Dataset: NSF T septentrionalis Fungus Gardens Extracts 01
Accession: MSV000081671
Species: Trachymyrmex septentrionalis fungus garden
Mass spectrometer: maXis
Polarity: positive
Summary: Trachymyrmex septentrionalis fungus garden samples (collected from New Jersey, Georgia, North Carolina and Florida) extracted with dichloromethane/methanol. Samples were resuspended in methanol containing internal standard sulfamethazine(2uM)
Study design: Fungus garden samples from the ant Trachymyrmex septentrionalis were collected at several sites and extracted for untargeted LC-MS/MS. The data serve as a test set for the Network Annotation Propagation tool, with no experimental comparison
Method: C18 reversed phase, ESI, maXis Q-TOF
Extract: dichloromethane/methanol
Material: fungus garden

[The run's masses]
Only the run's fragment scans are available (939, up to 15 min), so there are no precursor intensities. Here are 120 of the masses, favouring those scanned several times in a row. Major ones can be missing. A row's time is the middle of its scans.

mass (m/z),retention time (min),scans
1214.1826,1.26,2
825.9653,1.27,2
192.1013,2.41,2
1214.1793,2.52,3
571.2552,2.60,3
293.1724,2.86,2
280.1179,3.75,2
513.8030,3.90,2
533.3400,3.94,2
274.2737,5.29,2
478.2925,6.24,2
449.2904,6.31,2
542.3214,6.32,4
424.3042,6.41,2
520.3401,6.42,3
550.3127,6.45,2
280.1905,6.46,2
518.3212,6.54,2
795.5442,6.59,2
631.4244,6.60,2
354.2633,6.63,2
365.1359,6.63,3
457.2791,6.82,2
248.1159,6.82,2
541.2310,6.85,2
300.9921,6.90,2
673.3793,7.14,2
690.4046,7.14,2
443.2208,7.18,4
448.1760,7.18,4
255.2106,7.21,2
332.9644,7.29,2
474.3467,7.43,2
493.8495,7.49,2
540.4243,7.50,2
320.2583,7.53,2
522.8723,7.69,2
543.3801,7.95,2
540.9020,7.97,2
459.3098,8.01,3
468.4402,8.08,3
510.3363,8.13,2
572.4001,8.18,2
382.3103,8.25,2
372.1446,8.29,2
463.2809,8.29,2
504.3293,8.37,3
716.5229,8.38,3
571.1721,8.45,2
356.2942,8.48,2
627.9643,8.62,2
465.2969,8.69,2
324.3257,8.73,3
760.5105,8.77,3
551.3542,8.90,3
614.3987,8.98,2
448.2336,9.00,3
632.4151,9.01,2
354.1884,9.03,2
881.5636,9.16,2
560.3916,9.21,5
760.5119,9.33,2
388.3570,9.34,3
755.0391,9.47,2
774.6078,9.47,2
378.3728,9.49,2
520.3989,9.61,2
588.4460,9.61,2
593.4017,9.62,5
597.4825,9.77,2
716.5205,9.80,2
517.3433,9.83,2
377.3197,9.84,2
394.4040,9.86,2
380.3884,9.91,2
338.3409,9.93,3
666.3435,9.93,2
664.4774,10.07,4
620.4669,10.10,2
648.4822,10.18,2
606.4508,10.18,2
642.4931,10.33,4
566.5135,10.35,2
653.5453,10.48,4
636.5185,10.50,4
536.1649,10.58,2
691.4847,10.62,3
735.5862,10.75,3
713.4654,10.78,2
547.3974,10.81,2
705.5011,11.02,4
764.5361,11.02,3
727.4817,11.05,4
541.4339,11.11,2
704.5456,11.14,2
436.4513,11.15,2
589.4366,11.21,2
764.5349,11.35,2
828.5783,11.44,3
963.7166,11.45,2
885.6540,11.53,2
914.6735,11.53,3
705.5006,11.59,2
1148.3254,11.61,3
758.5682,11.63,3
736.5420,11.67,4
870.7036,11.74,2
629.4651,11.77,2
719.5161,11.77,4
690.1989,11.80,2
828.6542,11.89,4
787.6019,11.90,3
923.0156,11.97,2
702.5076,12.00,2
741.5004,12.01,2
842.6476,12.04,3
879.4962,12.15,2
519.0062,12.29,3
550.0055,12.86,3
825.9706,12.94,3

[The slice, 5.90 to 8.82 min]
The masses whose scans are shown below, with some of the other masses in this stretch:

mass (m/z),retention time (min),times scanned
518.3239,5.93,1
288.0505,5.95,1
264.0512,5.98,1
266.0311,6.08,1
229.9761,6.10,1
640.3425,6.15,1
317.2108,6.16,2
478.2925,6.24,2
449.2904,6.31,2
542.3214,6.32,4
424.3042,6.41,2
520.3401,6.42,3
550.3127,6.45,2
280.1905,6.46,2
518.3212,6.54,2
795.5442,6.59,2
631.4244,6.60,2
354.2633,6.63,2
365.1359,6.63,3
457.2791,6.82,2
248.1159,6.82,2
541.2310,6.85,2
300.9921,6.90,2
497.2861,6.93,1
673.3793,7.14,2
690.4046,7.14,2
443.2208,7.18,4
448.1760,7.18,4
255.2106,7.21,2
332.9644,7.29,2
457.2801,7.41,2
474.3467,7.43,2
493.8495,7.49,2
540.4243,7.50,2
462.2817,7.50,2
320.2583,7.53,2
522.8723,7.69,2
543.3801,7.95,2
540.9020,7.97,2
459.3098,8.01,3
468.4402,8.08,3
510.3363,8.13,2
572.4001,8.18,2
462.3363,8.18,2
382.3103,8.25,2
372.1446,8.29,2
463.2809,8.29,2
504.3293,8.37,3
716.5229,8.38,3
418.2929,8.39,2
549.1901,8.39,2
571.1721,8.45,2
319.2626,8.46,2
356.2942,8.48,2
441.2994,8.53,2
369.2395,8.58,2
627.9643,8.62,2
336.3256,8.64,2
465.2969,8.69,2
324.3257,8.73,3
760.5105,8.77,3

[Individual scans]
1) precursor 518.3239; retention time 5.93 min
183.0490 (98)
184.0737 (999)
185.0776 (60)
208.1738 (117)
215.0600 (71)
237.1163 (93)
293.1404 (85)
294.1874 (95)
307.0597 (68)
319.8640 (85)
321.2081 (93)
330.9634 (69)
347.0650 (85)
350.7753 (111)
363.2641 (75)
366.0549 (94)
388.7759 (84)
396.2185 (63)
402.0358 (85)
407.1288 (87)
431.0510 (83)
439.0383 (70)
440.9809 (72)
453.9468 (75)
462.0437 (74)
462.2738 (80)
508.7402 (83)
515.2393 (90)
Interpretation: A weak lead: LPC 18:3, C26H48NO7P, [M+H]+. Confidence 0.58.
Peak formulas, by exact mass: 363.2641 C19H40O4P+ | 184.0737 C5H15NO4P+

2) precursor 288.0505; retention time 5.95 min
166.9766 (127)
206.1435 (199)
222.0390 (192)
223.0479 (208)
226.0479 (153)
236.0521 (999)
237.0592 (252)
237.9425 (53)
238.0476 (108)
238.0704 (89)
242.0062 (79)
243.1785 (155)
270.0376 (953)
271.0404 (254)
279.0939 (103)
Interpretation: Ion formula C15H14NOS2+; adduct and structure open. This scan alone may not settle the call.

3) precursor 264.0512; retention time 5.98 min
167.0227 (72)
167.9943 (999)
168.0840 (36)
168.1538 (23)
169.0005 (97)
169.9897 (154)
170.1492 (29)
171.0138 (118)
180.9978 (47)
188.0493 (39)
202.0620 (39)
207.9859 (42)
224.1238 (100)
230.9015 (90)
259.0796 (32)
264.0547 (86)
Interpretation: Best ion formula, uncertain: C13H14NOS2+. This scan alone may not settle the call. Confidence 0.73.
Peak formulas, by exact mass: 167.9943 C7H6NS2+ (loss of C6H8O)
Candidates for C13H13NOS2 [M+H]+, with the chance of each: 2-(1,3-benzothiazol-2-ylsulfanyl)cyclohexan-1-one, O=C1CCCCC1Sc1nc2ccccc2s1 0.29 | something else 0.71

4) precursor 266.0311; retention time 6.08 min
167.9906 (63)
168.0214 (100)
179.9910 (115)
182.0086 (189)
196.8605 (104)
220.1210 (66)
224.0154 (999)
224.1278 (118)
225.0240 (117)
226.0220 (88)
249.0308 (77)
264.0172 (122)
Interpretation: Best ion formula, uncertain: C12H12NO2S2+. This scan alone may not settle the call. Some main peaks are unassigned, so the spectrum may be mixed.

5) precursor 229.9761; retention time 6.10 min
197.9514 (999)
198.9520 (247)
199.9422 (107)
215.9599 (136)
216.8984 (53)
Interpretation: Likely inorganic or metal-containing ion. Confidence 0.80.

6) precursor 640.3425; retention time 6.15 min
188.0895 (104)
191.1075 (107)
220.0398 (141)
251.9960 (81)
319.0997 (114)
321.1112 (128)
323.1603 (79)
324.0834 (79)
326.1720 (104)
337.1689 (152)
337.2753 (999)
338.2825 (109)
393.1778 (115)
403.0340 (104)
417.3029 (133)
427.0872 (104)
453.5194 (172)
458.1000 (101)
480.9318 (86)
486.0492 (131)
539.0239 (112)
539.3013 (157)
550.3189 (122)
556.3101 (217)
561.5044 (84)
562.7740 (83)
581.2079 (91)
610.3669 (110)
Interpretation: Best ion formula, uncertain: C29H55NO12P+. This scan alone may not settle the call.

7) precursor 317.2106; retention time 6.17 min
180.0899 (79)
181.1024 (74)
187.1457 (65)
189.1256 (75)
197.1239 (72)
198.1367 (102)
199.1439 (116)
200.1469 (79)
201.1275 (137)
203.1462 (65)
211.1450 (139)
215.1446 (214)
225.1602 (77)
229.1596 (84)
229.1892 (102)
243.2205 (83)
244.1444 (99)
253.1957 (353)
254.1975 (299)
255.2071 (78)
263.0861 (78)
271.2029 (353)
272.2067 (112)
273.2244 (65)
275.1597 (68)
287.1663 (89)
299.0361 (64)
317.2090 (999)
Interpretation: Ion formula C20H29O3+; adduct and structure open.

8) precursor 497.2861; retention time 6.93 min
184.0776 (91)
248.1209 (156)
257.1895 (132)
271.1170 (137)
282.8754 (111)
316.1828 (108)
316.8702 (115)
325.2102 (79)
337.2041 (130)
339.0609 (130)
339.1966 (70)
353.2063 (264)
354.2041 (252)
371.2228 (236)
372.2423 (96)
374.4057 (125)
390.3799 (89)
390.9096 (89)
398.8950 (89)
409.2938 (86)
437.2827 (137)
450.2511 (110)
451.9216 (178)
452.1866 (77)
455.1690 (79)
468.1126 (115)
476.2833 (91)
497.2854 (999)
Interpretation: Best ion formula, uncertain: C28H42NaO6+. This scan alone may not settle the call.

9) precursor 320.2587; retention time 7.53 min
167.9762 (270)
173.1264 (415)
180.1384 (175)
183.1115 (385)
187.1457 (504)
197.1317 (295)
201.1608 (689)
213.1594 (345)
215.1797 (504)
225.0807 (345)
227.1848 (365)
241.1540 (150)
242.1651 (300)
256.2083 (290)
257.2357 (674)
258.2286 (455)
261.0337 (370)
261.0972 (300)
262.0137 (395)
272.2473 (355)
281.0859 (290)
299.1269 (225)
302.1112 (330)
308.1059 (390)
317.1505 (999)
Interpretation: Best ion formula, uncertain: C20H34NO2+. Some main peaks are unassigned, so the spectrum may be mixed.

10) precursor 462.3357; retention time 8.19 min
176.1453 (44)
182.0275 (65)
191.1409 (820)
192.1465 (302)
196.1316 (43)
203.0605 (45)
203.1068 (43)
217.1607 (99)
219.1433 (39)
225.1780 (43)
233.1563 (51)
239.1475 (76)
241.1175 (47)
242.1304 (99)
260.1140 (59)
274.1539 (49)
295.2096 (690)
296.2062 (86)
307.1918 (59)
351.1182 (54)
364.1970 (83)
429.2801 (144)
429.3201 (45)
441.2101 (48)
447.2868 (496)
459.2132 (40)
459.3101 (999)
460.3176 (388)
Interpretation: Best ion formula, uncertain: C31H44NO2+. This scan alone may not settle the call. Some main peaks are unassigned, so the spectrum may be mixed.

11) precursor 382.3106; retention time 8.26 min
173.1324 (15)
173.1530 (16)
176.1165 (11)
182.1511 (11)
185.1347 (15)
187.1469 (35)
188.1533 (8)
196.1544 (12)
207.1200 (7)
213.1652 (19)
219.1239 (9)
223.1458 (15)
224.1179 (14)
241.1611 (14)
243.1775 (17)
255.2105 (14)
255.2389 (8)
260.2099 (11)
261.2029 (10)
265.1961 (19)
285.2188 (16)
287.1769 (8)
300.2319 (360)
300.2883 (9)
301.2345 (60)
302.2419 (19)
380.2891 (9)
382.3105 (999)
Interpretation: Best ion formula, uncertain: C26H40NO+. This scan alone may not settle the call. Confidence 0.72.
Peak formulas, by exact mass: 382.3105 precursor | 300.2319 C20H30NO+ (loss of C6H10) | 265.1961 C20H25+ | 173.1324 C13H17+
Candidates for C26H39NO [M+H]+, with the chance of each: C=C1CC23CCC4C(C)(C(=O)NC5CCCCC5)CCCC4(C)C2=CCC1C3 0.12 | something else 0.88

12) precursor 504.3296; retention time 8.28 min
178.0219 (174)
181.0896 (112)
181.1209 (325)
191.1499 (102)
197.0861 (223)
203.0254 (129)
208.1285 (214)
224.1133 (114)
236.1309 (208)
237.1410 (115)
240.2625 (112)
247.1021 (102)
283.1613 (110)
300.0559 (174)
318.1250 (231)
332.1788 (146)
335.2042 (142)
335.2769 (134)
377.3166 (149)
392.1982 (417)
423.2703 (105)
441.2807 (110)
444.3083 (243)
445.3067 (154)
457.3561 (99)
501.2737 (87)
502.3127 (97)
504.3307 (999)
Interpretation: Ion formula C27H47NNaO6+; adduct and structure open. This scan alone may not settle the call.

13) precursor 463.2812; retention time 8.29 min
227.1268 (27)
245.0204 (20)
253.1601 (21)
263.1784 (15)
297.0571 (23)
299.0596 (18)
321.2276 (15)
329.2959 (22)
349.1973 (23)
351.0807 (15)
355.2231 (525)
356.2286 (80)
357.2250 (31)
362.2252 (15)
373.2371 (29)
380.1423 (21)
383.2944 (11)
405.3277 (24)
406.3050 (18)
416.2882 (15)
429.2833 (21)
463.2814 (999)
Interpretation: Best ion formula, uncertain: C28H40NaO4+. This scan alone may not settle the call. Confidence 0.70.
Peak formulas, by exact mass: 463.2814 precursor | 373.2371 C23H33O4+ (loss of C5H7Na) | 355.2231 C21H32NaO3+ | 227.1268 C12H19O4+
Candidates for C28H40O4 [M+Na]+, with the chance of each: Jiangxienone, CC(C)C(C)C=CC(C)C1CCC2C(=CC(=O)OC3(C)CCC=CC3=O)C(=O)CCC21C 0.22 | something else 0.78

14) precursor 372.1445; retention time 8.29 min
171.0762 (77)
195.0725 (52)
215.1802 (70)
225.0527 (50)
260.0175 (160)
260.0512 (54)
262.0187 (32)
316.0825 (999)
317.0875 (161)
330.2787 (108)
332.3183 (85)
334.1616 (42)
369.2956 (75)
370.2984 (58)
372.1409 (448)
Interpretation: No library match. Ranked ion formulas (unconfirmed): C20H22NO6+ 0.21. Mass differences fit C4H8 to 316.0825.

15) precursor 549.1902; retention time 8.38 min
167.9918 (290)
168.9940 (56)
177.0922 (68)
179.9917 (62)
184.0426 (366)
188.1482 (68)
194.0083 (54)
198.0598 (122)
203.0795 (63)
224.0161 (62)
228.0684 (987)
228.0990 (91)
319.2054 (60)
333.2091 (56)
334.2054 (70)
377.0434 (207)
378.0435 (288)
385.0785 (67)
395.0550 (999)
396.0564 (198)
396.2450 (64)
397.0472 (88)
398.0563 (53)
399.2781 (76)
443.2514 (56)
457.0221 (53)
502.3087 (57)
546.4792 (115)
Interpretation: Best ion formula, uncertain: C27H37N2O4S3+. Confidence 0.58.
Peak formulas, by exact mass: 398.0563 C17H20NO4S3+ | 395.0550 C17H19N2O3S3+ | 377.0434 C17H17N2O2S3+ | 319.2054 C15H31N2O3S+ | 228.0684 C10H14NO3S+ | 194.0083 C9H8NS2+ | 184.0426 C8H10NO2S+

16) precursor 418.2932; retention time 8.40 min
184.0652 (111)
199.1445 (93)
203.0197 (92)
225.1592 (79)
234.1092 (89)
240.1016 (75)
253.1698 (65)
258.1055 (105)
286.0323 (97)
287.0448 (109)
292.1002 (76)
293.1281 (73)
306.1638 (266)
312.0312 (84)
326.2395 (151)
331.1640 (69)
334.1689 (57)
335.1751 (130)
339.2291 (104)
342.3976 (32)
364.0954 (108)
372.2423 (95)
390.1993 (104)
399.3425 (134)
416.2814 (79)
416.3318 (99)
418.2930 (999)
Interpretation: Best ion formula, uncertain: C25H40NO4+. This scan alone may not settle the call. Some main peaks are unassigned, so the spectrum may be mixed.

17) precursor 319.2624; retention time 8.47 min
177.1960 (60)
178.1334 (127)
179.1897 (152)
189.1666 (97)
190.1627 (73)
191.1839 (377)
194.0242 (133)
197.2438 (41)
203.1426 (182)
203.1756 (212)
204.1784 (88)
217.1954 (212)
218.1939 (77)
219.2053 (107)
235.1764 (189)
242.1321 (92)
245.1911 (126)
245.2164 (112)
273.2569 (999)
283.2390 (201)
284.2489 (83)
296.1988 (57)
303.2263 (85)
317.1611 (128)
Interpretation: Ion formula C21H35O2+; adduct and structure open.

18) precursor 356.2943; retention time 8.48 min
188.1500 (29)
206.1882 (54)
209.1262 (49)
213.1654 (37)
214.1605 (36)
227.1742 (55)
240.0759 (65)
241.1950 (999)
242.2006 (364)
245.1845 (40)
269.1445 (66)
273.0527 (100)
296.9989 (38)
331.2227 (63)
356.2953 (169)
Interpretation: Ion formula C24H38NO+; adduct and structure open. This scan alone may not settle the call. Confidence 0.93.
Peak formulas, by exact mass: 356.2953 precursor | 241.1950 C18H25+

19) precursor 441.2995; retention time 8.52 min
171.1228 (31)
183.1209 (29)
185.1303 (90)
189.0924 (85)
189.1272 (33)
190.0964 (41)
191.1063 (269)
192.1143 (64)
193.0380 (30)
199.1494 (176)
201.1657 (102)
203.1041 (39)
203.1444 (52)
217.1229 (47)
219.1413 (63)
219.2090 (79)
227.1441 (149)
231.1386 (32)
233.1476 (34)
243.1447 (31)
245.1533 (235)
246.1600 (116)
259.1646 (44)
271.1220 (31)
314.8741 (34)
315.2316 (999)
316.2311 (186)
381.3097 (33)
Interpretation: C28H41O4+; most likely C28H40O4 as [M+H]+. No structure assigned. This scan alone may not settle the call. Confidence 0.76.
Peak formulas, by exact mass: 315.2316 C21H31O2+ | 246.1600 C16H22O2+• | 245.1533 C16H21O2+ | 217.1229 C14H17O2+ | 191.1063 C12H15O2+
Candidates for C28H40O4 [M+H]+, with the chance of each: Jiangxienone, CC(C)C(C)C=CC(C)C1CCC2C(=CC(=O)OC3(C)CCC=CC3=O)C(=O)CCC21C 0.30 | something else 0.70

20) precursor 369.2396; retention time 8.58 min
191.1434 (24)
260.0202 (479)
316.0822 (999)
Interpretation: Best ion formula, uncertain: C22H34NaO3+. Another ion of the same compound would help confirm this. Some main peaks are unassigned, so the spectrum may be mixed.

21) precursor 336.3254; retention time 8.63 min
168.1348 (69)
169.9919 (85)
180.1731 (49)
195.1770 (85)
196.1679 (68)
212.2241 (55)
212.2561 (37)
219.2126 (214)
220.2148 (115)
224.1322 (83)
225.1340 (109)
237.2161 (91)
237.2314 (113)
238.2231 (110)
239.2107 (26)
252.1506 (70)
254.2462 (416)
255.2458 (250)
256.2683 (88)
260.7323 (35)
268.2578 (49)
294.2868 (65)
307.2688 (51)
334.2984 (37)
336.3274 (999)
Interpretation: Ion formula C22H42NO+; adduct and structure open. This scan alone may not settle the call.

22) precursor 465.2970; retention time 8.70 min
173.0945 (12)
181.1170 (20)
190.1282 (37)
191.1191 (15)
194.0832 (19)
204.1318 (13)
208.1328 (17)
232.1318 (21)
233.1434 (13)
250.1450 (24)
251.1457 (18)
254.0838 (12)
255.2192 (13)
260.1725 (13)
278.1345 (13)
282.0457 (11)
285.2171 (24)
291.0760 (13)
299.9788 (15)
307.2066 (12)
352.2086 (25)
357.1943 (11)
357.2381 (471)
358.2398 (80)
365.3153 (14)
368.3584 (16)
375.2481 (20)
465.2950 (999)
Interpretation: Best ion formula, uncertain: C28H42NaO4+. Another ion of the same compound would help confirm this. Confidence 0.81.
Peak formulas, by exact mass: 465.2950 precursor | 357.2381 C21H34NaO3+

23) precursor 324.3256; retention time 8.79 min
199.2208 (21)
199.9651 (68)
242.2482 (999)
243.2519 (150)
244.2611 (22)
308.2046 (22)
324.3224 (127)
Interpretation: C21H42NO+; most likely C21H41NO as [M+H]+. No structure assigned. This scan alone may not settle the call. Confidence 0.83.
Peak formulas, by exact mass: 324.3224 precursor | 242.2482 C15H32NO+ (loss of C6H10)

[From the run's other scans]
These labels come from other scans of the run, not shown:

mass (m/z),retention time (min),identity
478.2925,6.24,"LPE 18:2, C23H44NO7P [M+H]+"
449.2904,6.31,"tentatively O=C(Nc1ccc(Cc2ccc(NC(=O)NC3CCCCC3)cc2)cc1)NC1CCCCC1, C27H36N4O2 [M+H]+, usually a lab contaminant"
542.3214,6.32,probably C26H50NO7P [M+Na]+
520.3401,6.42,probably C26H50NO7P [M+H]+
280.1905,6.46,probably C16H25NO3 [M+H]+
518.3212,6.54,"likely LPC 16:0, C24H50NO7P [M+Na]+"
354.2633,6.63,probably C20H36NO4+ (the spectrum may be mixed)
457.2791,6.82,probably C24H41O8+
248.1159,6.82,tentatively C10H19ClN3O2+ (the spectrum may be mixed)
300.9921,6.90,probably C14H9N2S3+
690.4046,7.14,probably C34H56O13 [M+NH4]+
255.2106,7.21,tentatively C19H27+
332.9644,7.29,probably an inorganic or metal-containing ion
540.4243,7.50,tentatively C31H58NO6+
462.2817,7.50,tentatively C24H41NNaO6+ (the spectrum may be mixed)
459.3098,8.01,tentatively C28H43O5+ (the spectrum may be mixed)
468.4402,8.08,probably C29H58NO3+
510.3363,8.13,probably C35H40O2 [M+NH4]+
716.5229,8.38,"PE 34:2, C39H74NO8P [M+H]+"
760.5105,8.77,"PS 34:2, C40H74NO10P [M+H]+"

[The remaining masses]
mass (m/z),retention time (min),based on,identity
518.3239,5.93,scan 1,"tentatively LPC 18:3, C26H48NO7P [M+H]+"
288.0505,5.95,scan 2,probably C15H14NOS2+
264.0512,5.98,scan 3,tentatively C13H14NOS2+
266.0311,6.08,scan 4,tentatively C12H12NO2S2+ (the spectrum may be mixed)
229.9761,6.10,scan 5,probably an inorganic or metal-containing ion
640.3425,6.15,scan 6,tentatively C29H55NO12P+
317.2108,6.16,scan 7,probably C20H29O3+
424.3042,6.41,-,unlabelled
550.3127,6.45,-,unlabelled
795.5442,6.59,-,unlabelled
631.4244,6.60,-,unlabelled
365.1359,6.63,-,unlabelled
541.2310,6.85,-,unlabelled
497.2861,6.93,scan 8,tentatively C28H42NaO6+
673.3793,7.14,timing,probably [M+H]+ of the molecule that gives 690.4046 (C34H56O13)
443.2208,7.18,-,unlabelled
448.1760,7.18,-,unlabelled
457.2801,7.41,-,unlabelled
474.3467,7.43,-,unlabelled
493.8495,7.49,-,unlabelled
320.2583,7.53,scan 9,tentatively C20H34NO2+ (the spectrum may be mixed)
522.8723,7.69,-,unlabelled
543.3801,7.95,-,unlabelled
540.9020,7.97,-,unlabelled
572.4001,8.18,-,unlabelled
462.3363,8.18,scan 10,tentatively C31H44NO2+ (the spectrum may be mixed)
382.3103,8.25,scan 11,tentatively C26H40NO+
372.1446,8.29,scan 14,unlabelled
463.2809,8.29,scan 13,tentatively C28H40NaO4+
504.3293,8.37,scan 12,probably C27H47NNaO6+
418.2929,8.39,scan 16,tentatively C25H40NO4+ (the spectrum may be mixed)
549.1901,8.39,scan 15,tentatively C27H37N2O4S3+
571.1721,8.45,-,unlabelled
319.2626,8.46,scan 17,probably C21H35O2+
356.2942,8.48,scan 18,probably C24H38NO+
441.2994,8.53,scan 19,probably C28H40O4 [M+H]+
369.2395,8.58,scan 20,tentatively C22H34NaO3+ (the spectrum may be mixed)
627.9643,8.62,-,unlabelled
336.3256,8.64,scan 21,probably C22H42NO+
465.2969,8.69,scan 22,tentatively C28H42NaO4+
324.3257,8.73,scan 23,probably C21H41NO [M+H]+

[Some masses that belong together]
- At 7.14 min, 2 masses probably come from one molecule, C34H56O13: 690.4046 [M+NH4]+ and 673.3793 [M+H]+.